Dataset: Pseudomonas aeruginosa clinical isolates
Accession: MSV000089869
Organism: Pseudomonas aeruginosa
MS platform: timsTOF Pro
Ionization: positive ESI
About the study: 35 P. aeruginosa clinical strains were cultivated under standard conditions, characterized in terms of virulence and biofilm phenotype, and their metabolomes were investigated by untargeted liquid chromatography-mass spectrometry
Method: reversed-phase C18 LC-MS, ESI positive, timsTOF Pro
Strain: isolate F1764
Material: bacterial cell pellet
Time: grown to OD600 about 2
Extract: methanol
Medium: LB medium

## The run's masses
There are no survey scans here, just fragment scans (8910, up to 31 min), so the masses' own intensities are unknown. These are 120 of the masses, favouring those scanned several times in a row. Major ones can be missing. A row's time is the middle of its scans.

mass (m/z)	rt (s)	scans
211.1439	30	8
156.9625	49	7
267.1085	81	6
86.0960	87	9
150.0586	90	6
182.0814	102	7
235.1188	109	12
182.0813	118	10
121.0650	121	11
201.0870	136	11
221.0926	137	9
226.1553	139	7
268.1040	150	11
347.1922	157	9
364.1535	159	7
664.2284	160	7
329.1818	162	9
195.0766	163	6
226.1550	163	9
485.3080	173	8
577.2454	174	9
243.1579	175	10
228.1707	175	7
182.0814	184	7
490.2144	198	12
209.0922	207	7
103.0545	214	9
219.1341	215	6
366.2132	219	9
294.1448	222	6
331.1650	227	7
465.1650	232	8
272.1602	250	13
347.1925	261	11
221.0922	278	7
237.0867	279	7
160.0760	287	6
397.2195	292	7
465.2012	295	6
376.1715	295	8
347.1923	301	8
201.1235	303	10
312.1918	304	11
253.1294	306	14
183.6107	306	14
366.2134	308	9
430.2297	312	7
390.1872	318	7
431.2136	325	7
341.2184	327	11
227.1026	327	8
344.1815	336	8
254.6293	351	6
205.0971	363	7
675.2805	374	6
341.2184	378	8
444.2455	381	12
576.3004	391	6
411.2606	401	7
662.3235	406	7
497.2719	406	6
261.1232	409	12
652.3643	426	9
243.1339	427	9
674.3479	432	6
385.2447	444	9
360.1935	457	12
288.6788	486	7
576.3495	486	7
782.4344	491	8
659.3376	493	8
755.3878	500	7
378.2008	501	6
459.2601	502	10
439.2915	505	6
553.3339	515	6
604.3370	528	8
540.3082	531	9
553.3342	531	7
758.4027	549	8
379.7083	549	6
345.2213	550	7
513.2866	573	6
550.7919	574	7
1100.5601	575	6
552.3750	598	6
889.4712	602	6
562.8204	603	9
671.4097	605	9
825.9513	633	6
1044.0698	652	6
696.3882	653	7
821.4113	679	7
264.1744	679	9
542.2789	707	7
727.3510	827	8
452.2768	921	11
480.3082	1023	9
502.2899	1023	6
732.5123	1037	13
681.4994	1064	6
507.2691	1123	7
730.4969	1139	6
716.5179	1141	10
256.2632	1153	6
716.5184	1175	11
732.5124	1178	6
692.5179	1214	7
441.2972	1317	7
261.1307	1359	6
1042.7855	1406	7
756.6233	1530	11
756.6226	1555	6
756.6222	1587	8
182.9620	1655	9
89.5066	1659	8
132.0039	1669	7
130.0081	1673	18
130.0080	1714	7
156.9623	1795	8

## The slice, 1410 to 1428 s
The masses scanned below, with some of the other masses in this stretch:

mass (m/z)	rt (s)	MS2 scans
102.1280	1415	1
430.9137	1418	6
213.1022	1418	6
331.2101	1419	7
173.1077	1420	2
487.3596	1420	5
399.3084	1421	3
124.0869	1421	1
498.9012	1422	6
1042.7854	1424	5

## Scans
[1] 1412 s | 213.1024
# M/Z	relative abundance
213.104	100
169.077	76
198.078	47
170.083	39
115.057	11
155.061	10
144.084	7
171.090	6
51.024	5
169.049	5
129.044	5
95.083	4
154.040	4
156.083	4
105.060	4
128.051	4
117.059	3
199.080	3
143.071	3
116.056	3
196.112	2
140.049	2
C13H13N2O+; most likely C13H12N2O as [M+H]+. No structure assigned. A better scan would help confirm this. Estimated probability 0.86.
Candidates for C13H12N2O [M+H]+, with the chance of each:
  0.39 Harmine, COc1ccc2c(c1)[nH]c1c(C)nccc12
  0.07 6-Methoxyharman, COc1ccc2[nH]c3c(C)nccc3c2c1
  0.04 7-methoxy-1-methyl-2H-pyrido[3,4-b]indole, COc1ccc2c3cc[nH]c(C)c-3nc2c1
  0.50 something else

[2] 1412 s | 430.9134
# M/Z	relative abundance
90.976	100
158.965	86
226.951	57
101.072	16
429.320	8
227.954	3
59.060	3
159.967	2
Reads as salt cluster ion. Estimated probability 0.84.

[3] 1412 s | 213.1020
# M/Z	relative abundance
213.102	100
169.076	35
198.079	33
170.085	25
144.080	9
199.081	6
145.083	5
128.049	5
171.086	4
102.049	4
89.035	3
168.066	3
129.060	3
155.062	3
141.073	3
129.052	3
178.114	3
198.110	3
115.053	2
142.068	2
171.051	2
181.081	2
C13H13N2O+; most likely C13H12N2O as [M+H]+. No structure assigned. A better scan would help confirm this. Estimated probability 0.87.
Candidates for C13H12N2O [M+H]+, with the chance of each:
  0.39 Harmine, COc1ccc2c(c1)[nH]c1c(C)nccc12
  0.10 6-Methoxyharman, COc1ccc2[nH]c3c(C)nccc3c2c1
  0.51 something else

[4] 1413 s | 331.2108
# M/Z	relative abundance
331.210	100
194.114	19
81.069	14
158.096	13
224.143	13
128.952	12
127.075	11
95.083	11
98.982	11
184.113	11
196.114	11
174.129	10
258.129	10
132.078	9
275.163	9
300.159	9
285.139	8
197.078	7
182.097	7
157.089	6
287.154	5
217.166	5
Tentative composition C17H31O6+. The call may need more than this one scan.

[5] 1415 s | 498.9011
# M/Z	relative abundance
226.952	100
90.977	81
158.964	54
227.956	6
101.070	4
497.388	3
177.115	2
Reads as salt cluster ion. Estimated probability 0.96.

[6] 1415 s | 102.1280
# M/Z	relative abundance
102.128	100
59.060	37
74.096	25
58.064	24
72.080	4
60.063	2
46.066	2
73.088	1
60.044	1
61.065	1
Losses from the precursor: C2H4 to 74.096. The ion is C6H16N+. A better scan would help confirm this.

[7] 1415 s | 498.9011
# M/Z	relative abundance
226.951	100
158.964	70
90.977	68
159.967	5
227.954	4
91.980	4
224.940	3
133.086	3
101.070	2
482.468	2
Reads as salt cluster ion. Estimated probability 0.96.

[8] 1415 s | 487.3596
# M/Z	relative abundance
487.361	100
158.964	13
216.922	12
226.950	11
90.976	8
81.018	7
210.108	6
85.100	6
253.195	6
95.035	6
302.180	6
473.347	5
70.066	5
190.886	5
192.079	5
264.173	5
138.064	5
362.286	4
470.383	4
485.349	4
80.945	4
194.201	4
Low-mass fragments fit 85.100 C6H13+, 70.066 C4H8N+. Possible markers: 70.066 (proline immonium). No formula scored well. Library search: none.

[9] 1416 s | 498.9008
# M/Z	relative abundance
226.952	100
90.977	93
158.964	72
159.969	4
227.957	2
Reads as salt cluster ion. Estimated probability 0.96.

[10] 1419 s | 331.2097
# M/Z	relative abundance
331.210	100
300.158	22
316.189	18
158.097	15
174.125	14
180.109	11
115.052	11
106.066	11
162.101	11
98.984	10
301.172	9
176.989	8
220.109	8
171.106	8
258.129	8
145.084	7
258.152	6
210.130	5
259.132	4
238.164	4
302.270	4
Low-mass fragments fit 106.066 C7H8N+. No formula scored well. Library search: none.

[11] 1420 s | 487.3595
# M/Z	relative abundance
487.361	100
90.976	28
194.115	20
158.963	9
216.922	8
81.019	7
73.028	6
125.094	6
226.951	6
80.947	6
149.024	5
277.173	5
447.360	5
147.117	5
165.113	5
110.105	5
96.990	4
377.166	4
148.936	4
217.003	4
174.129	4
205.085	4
Low-mass fragments fit 174.129 C12H16N+, 147.117 C11H15+, 73.028 C3H5O2+. No formula scored well. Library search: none.

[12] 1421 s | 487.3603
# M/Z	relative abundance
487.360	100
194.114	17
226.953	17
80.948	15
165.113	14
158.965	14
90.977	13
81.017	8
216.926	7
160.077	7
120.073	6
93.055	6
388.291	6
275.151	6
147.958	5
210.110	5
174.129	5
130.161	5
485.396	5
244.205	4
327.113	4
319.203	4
Low-mass fragments fit 174.129 C12H16N+, 93.055 C3H9O3+. No formula scored well. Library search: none.

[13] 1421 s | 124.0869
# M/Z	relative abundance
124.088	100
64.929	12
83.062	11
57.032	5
The ion is C6H10N3+. A better scan would help confirm this.

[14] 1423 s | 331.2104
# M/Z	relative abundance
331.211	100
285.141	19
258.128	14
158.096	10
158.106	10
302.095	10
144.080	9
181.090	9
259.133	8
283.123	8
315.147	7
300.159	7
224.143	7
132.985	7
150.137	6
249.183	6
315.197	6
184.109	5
Low-mass fragments fit 144.080 C10H10N+. No formula scored well. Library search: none.

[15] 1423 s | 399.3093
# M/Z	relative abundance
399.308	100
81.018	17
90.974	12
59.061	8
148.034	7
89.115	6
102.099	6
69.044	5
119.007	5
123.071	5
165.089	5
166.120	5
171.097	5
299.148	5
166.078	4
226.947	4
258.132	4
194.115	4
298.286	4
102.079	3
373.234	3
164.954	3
Low-mass fragments fit 69.044 C3H5N2+, 59.061 C2H7N2+. No formula scored well. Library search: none.

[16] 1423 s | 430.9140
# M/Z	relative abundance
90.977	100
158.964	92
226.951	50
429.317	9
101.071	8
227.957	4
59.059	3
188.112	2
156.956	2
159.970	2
Reads as salt cluster ion. Estimated probability 0.84.

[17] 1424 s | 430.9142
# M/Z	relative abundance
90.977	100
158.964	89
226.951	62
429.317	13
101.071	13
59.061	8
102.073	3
Reads as salt cluster ion. Estimated probability 0.84.

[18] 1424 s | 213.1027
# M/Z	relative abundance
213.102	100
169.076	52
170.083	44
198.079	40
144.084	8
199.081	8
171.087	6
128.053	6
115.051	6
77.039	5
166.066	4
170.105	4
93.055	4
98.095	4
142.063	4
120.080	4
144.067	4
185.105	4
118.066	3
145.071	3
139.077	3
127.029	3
C13H13N2O+; most likely C13H12N2O as [M+H]+. No structure assigned. A better scan would help confirm this. Estimated probability 0.83.
Candidates for C13H12N2O [M+H]+, with the chance of each:
  0.32 Harmine, COc1ccc2c(c1)[nH]c1c(C)nccc12
  0.14 6-Methoxyharman, COc1ccc2[nH]c3c(C)nccc3c2c1
  0.04 7-methoxy-1-methyl-2H-pyrido[3,4-b]indole, COc1ccc2c3cc[nH]c(C)c-3nc2c1
  0.50 something else

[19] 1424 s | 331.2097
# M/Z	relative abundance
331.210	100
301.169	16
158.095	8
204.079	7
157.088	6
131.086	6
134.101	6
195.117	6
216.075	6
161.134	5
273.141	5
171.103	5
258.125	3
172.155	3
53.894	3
Low-mass fragments fit 172.155 C7H18N5+, 131.086 C10H11+. No formula scored well. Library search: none.

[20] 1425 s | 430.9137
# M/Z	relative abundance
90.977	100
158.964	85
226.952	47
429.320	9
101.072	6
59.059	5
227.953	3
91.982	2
Reads as salt cluster ion. Estimated probability 0.84.

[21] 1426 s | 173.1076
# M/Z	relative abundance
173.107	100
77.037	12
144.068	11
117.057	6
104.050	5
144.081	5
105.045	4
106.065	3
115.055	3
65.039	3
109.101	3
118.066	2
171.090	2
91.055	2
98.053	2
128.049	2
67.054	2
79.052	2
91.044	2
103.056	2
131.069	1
Losses from the precursor: C2H7N to 128.049, C5H8 to 105.045. The ion is C11H13N2+. Estimated probability 0.90.

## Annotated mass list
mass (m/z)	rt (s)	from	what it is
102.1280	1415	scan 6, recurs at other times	probably C6H16N+ (perhaps background, or a peak's tail)
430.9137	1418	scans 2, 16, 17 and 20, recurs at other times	probably a salt cluster ion (perhaps background, or a peak's tail)
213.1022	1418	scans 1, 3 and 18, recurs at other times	probably C13H12N2O [M+H]+ (perhaps background, or a peak's tail)
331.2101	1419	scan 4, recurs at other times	tentatively C17H31O6+ (perhaps background, or a peak's tail)
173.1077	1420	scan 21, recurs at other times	C11H13N2+ (perhaps background, or a peak's tail)
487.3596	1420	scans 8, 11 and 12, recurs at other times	unknown (perhaps background, or a peak's tail)
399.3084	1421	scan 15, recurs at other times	unknown (perhaps background, or a peak's tail)
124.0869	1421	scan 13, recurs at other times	probably C6H10N3+ (perhaps background, or a peak's tail)
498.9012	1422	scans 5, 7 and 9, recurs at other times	probably a salt cluster ion (perhaps background, or a peak's tail)
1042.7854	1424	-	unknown